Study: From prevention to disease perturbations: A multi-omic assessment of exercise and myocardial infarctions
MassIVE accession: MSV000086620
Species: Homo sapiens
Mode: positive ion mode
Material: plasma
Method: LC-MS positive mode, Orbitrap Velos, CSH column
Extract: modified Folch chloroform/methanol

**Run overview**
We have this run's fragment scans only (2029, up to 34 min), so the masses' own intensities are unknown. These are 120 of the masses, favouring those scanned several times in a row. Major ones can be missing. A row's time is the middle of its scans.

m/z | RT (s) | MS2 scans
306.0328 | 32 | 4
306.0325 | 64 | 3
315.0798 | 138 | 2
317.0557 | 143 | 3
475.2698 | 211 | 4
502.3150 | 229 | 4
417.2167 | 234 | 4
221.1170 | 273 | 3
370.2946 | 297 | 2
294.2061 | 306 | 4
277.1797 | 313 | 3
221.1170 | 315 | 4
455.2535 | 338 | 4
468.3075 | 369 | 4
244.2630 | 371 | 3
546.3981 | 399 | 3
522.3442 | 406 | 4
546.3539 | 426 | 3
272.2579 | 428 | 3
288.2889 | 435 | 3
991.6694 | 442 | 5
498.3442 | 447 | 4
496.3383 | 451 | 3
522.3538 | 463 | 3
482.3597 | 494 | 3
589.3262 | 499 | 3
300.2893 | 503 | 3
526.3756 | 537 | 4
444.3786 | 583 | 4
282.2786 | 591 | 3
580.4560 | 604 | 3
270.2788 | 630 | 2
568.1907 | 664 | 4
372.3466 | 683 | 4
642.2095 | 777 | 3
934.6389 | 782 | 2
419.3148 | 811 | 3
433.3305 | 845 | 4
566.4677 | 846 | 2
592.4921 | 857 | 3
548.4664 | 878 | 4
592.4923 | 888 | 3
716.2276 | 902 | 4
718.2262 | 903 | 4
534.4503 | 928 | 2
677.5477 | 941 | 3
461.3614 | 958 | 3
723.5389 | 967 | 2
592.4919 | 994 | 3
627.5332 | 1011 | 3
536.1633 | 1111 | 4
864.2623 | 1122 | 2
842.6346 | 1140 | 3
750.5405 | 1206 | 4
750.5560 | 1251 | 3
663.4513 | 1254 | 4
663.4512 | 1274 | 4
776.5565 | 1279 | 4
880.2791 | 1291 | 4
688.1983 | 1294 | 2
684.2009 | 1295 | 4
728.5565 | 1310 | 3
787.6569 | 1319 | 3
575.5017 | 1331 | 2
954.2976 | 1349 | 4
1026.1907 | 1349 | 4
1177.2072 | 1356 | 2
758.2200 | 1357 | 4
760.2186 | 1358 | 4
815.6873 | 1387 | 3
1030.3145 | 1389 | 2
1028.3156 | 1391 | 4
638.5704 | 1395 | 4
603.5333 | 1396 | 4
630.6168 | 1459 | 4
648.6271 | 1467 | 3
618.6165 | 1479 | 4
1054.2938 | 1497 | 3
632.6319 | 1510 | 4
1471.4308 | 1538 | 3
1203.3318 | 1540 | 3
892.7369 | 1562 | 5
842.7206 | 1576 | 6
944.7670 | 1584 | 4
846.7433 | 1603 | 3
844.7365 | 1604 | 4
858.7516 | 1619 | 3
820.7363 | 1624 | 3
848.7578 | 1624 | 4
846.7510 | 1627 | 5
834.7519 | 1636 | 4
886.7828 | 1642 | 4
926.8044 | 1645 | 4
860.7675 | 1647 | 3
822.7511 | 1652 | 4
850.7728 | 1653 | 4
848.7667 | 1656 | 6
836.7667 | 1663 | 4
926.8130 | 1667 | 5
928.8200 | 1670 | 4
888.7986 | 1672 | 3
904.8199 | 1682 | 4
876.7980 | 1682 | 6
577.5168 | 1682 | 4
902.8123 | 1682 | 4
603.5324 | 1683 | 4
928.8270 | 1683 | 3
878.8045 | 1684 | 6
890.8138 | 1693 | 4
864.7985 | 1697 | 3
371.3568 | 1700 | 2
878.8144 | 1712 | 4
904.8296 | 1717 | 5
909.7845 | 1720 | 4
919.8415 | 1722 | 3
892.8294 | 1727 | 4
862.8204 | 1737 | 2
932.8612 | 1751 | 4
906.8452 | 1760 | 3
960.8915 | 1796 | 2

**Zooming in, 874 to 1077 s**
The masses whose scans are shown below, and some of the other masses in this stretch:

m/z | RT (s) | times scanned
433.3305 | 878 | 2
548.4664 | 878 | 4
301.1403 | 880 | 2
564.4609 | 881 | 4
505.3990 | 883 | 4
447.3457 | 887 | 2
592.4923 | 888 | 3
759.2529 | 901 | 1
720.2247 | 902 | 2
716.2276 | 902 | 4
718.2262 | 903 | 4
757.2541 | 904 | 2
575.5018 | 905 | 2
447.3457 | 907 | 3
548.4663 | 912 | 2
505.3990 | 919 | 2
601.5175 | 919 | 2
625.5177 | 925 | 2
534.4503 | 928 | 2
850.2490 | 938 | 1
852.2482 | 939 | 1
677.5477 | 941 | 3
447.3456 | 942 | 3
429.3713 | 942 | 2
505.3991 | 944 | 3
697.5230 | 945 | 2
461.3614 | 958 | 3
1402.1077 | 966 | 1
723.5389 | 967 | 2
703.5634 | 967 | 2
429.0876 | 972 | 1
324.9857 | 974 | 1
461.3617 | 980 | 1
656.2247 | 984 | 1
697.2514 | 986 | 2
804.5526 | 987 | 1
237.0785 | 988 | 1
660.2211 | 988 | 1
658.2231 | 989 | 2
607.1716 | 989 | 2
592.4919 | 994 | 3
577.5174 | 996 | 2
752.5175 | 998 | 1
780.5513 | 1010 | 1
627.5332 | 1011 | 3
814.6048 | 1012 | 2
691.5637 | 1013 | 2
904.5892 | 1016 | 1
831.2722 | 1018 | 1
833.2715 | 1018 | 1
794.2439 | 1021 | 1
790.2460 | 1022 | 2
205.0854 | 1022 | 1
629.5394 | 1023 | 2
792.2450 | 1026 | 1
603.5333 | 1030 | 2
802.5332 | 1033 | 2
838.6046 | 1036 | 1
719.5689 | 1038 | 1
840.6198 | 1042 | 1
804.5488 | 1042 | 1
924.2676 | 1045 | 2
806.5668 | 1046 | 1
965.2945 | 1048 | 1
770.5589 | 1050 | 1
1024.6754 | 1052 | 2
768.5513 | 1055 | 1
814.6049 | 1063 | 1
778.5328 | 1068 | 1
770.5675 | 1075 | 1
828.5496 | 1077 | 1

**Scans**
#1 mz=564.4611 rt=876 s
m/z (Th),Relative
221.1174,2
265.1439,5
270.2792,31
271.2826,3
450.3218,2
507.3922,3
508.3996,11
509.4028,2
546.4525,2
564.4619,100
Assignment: Best formula C34H61NO5 as [M+H]+; not identified further.
Fragment ions:
  564.4619 = precursor
  546.4525 = C34H60NO4+ (H2O lost)
  508.3996 = C30H54NO5+ (C4H8 lost)
  450.3218 = C26H44NO5+
  270.2792 = C17H36NO+
  265.1439 = C15H21O4+
  221.1174 = C13H17O3+

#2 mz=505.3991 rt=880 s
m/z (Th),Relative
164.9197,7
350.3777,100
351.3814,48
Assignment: Tentative composition C30H53N2O4+. This scan alone may not settle the call.
Fragment ions:
  350.3777 = C24H48N+
Candidates for C30H52N2O4 [M+H]+, with the chance of each:
  N-epsilon-Lithocholyllysine, CC(CCC(=O)NCCCCC(N)C(=O)O)C1CCC2C3CCC4CC(O)CCC4(C)C3CCC12C (0.10)
  other (0.90)

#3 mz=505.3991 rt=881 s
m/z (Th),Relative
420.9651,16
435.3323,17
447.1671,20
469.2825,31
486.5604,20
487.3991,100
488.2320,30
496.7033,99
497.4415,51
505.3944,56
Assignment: Tentative composition C30H53N2O4+. This scan alone may not settle the call. Some main peaks are unassigned, so the spectrum may be mixed.

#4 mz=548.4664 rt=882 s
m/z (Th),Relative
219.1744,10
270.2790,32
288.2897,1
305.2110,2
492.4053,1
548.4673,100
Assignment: Level 4: C34H62NO4+.
Fragment ions:
  548.4673 = precursor
  305.2110 = C19H29O3+
  270.2790 = C17H36NO+
  219.1744 = C15H23O+

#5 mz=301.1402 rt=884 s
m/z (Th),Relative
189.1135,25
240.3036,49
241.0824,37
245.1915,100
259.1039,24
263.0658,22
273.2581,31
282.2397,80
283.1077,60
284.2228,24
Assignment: Tentative composition C16H22NaO4+.

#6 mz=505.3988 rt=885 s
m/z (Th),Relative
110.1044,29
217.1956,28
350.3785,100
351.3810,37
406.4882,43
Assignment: Tentative composition C30H53N2O4+. This scan alone may not settle the call.
Fragment ions:
  350.3785 = C24H48N+
  217.1956 = C16H25+
Candidates for C30H52N2O4 [M+H]+, with the chance of each:
  N-epsilon-Lithocholyllysine, CC(CCC(=O)NCCCCC(N)C(=O)O)C1CCC2C3CCC4CC(O)CCC4(C)C3CCC12C (0.10)
  other (0.90)

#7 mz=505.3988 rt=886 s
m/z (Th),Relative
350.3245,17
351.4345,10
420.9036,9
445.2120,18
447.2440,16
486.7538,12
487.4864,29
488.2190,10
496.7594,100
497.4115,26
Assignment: Tentative composition C30H53N2O4+. This scan alone may not settle the call. Some main peaks are unassigned, so the spectrum may be mixed.

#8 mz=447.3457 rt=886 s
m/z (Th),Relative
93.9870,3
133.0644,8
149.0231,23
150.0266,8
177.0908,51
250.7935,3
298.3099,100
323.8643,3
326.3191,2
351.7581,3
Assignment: Tentative composition C28H47O4+. This scan alone may not settle the call.

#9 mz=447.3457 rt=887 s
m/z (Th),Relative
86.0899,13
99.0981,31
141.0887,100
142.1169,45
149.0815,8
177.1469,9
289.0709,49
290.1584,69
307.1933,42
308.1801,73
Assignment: Tentative composition C28H47O4+. This scan alone may not settle the call. Some main peaks are unassigned, so the spectrum may be mixed.

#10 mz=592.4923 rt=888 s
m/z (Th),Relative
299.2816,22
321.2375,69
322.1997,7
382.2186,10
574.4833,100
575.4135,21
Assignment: Tentative composition C36H66NO5+.
Fragment ions:
  574.4833 = C36H64NO4+ (H2O lost)
  322.1997 = C18H28NO4+
Candidates for C36H65NO5 [M+H]+, with the chance of each:
  CC(C(O)C(O)C(O)C(O)C(O)CN)C1CCC2(C)C1CCC1(C)C2CCC2C3(C)CCC(C)C(C)(C)C3CCC21C (0.22)
  other (0.78)

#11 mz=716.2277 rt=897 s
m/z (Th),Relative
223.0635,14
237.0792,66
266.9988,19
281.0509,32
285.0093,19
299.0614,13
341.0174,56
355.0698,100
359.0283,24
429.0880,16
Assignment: Not annotated.

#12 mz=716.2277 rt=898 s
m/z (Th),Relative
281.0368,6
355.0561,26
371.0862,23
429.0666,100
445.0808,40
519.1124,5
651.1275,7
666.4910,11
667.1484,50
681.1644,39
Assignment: Reads as siloxane background ion. This scan alone may not settle the call.

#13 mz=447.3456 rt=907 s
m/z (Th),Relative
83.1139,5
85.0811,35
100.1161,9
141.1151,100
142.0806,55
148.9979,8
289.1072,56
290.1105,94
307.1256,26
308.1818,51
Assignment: Tentative composition C28H47O4+. This scan alone may not settle the call. Some main peaks are unassigned, so the spectrum may be mixed.

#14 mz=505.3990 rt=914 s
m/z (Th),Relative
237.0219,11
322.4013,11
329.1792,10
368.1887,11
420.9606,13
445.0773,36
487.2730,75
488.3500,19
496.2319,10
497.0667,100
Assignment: Reads as siloxane background ion. This scan alone may not settle the call.

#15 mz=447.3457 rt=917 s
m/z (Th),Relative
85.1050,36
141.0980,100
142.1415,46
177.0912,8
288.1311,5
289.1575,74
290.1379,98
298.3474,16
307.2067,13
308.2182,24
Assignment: Tentative composition C28H47O4+. This scan alone may not settle the call. Some main peaks are unassigned, so the spectrum may be mixed.

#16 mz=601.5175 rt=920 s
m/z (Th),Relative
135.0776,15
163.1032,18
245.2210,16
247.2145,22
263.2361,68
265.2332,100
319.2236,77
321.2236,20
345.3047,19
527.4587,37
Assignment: Tentative composition C39H69O4+.

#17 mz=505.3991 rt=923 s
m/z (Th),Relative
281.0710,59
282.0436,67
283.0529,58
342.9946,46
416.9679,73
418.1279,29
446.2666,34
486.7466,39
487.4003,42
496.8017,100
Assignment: Reads as siloxane background ion. This scan alone may not settle the call.

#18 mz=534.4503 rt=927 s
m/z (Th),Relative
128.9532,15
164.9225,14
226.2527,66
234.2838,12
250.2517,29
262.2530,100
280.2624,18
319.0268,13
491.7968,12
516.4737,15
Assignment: Tentative composition C33H60NO4+.
Fragment ions:
  280.2624 = C18H34NO+
  262.2530 = C18H32N+
  250.2517 = C17H32N+
  226.2527 = C15H32N+

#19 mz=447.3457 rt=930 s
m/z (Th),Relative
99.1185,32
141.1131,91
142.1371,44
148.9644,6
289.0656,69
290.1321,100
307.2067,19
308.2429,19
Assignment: Tentative composition C28H47O4+. This scan alone may not settle the call. Some main peaks are unassigned, so the spectrum may be mixed.

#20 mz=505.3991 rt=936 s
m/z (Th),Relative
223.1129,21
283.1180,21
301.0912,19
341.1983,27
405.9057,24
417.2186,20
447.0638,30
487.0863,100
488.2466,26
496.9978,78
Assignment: Reads as siloxane background ion. This scan alone may not settle the call.

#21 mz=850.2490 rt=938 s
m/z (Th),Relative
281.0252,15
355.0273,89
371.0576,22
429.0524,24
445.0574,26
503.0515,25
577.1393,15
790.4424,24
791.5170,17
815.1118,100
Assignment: Reads as siloxane background ion. This scan alone may not settle the call.

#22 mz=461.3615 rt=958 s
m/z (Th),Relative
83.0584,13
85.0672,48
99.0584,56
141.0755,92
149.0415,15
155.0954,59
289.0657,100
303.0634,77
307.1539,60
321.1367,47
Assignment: Ion formula C29H49O4+; adduct and structure open. This scan alone may not settle the call. Some main peaks are unassigned, so the spectrum may be mixed.

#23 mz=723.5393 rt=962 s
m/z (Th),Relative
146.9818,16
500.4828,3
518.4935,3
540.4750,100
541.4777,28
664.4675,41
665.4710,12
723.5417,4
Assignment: A weak lead: SM 34:2;O2, C39H77N2O6P, [M+Na]+.
Fragment ions:
  723.5417 = precursor
  664.4675 = C36H68NNaO6P+ (C3H9N lost)
  146.9818 = C2H5NaO4P+

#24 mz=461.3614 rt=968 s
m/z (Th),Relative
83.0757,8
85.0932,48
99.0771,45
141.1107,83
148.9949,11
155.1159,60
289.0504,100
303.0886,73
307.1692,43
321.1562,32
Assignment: Ion formula C29H49O4+; adduct and structure open. This scan alone may not settle the call. Some main peaks are unassigned, so the spectrum may be mixed.

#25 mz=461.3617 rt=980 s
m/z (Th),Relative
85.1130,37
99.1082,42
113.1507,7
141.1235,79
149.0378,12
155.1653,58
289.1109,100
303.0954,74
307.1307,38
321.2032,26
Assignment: Tentative composition C29H49O4+. This scan alone may not settle the call. Some main peaks are unassigned, so the spectrum may be mixed.

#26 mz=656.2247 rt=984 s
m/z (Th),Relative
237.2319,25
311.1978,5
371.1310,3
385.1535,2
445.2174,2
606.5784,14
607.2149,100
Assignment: Ranked ion formulas (unconfirmed): C32H38N3O10S+, score 0.09.

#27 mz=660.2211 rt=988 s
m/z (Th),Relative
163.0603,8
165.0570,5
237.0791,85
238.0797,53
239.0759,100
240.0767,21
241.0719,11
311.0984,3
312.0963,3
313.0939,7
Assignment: Fragments with one fitting formula: 163.0603 C6H11O5+.

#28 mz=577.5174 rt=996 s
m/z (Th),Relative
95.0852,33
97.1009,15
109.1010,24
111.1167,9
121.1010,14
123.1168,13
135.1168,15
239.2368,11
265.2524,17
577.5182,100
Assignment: Ion formula C37H69O4+; adduct and structure open.
Fragment ions:
  577.5182 = precursor
  265.2524 = C18H33O+
  239.2368 = C16H31O+
  135.1168 = C10H15+
  123.1168 = C9H15+
  121.1010 = C9H13+
  111.1167 = C8H15+
  109.1010 = C8H13+
  97.1009 = C7H13+
  95.0852 = C7H11+

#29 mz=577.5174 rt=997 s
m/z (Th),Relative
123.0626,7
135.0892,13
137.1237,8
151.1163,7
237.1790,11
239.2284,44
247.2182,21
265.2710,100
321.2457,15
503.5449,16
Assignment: Ion formula C37H69O4+; adduct and structure open. This scan alone may not settle the call. Some main peaks are unassigned, so the spectrum may be mixed.

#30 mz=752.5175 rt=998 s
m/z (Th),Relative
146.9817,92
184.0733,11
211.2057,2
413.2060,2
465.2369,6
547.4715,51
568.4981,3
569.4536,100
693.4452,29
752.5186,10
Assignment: Likely formula C40H76NO8P ([M+Na]+, ion C40H76NNaO8P+).
Fragment ions:
  752.5186 = precursor
  693.4452 = C37H67NaO8P+ (C3H9N lost)
  547.4715 = C35H63O4+
  465.2369 = C23H39NaO6P+
  146.9817 = C2H5NaO4P+

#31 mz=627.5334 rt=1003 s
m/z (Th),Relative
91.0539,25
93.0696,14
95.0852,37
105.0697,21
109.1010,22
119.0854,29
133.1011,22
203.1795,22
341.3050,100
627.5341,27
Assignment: Tentative composition C41H71O4+.
Fragment ions:
  627.5341 = precursor
  341.3050 = C21H41O3+
  203.1795 = C15H23+
  133.1011 = C10H13+
  119.0854 = C9H11+
  109.1010 = C8H13+
  105.0697 = C8H9+
  95.0852 = C7H11+
  93.0696 = C7H9+
  91.0539 = C7H7+

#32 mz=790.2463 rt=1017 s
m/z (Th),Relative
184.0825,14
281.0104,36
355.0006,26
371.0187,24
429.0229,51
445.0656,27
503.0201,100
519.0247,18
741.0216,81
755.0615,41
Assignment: Reads as siloxane background ion. This scan alone may not settle the call.

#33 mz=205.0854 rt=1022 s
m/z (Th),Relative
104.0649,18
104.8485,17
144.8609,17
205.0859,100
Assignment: Tentative composition C12H13O3+. This scan alone may not settle the call.

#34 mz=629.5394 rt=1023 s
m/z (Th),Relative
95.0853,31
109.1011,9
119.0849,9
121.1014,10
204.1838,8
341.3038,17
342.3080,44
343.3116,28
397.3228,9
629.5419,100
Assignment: Tentative composition C41H71O4+. What was isolated is the M+2 isotope of that ion.

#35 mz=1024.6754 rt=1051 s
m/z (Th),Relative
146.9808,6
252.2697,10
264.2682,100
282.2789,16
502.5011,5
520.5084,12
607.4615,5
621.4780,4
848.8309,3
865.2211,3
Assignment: Tentative composition C52H98NO18+. This scan alone may not settle the call.
Fragment ions:
  282.2789 = C18H36NO+
  264.2682 = C18H34N+
Candidates for C52H97NO18 [M+H]+, with the chance of each:
  CCCCCCCCCCCCCC=CC(O)C(COC1OC(CO)C(OC2OC(CO)C(OC3OC(CO)C(O)C(O)C3O)C(O)C2O)C(O)C1O)NC(=O)CCCCCCCCCCCCCCC (0.08)
  iGb3Cer d18:0/16:1, CCCCCCC=CCCCCCCCC(=O)NC(COC1OC(CO)C(OC2OC(CO)C(O)C(OC3OC(CO)C(O)C(O)C3O)C2O)C(O)C1O)C(O)CCCCCCCCCCCCCCC (0.03)
  other (0.89)

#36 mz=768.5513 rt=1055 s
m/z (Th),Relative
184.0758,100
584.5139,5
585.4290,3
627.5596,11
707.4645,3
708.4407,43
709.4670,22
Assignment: Tentative composition C43H79NO8P+.
Fragment ions:
  627.5596 = C41H73NO3+•
  584.5139 = C35H71NO3P+
  184.0758 = C12H10NO+

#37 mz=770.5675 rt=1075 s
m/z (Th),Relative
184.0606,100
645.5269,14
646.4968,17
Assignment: Ion formula C43H81NO8P+; adduct and structure open.
Fragment ions:
  184.0606 = C8H10NO4+

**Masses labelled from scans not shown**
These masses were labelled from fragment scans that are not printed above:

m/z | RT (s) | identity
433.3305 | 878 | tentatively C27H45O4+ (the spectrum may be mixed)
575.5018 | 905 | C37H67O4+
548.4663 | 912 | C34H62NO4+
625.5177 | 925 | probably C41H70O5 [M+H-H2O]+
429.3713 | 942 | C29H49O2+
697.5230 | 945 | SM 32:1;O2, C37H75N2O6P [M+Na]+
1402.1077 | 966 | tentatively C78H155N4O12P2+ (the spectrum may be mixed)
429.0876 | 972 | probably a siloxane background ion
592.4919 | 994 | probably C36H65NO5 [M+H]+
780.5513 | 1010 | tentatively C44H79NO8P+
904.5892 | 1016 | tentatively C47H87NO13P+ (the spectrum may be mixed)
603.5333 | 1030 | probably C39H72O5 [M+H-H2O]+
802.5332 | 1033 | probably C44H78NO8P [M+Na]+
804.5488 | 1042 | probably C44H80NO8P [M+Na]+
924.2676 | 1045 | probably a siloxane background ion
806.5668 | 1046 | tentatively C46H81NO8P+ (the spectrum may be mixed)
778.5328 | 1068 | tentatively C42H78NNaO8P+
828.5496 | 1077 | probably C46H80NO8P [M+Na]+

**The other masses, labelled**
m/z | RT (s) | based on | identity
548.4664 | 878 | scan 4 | C34H62NO4+
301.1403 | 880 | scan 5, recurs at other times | tentatively C16H22NaO4+ (perhaps background, or a peak's tail)
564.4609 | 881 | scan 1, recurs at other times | probably C34H61NO5 [M+H]+ (perhaps background, or a peak's tail)
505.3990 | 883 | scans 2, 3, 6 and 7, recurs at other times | tentatively C30H53N2O4+ (perhaps background, or a peak's tail)
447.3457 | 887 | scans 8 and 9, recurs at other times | tentatively C28H47O4+ (perhaps background, or a peak's tail)
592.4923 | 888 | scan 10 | tentatively C36H66NO5+
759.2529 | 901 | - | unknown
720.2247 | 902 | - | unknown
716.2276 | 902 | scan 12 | probably a siloxane background ion
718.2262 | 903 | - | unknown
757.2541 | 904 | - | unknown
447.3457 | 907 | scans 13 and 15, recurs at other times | tentatively C28H47O4+ (the spectrum may be mixed) (perhaps background, or a peak's tail)
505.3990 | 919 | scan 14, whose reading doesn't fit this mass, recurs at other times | unknown (perhaps background, or a peak's tail)
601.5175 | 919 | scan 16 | tentatively C39H69O4+
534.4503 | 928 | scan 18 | tentatively C33H60NO4+
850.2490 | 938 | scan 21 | probably a siloxane background ion
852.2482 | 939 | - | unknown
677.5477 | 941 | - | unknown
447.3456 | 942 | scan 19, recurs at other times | tentatively C28H47O4+ (the spectrum may be mixed) (perhaps background, or a peak's tail)
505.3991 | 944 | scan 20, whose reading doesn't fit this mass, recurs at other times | unknown (perhaps background, or a peak's tail)
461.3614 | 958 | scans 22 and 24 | probably C29H49O4+ (the spectrum may be mixed)
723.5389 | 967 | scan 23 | tentatively SM 34:2;O2, C39H77N2O6P [M+Na]+
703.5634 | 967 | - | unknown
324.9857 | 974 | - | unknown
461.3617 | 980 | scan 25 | tentatively C29H49O4+ (the spectrum may be mixed)
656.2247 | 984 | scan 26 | unknown
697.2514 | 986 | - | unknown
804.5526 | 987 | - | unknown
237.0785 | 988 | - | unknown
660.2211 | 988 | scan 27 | unknown
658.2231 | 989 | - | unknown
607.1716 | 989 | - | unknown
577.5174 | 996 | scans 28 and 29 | C37H69O4+
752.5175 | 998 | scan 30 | probably C40H76NO8P [M+Na]+
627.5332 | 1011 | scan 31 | tentatively C41H71O4+
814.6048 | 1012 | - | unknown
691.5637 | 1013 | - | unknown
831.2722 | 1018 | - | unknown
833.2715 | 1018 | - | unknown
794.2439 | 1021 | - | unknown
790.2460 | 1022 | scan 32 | probably a siloxane background ion
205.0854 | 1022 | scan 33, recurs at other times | tentatively C12H13O3+ (perhaps background, or a peak's tail)
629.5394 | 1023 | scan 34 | perhaps an isotope peak of C41H71O4+
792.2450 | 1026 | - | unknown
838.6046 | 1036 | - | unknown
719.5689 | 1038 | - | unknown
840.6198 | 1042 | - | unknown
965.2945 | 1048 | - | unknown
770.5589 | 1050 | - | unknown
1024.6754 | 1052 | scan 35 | tentatively C52H98NO18+
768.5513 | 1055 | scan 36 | tentatively C43H79NO8P+
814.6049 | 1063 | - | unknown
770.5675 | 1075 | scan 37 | C43H81NO8P+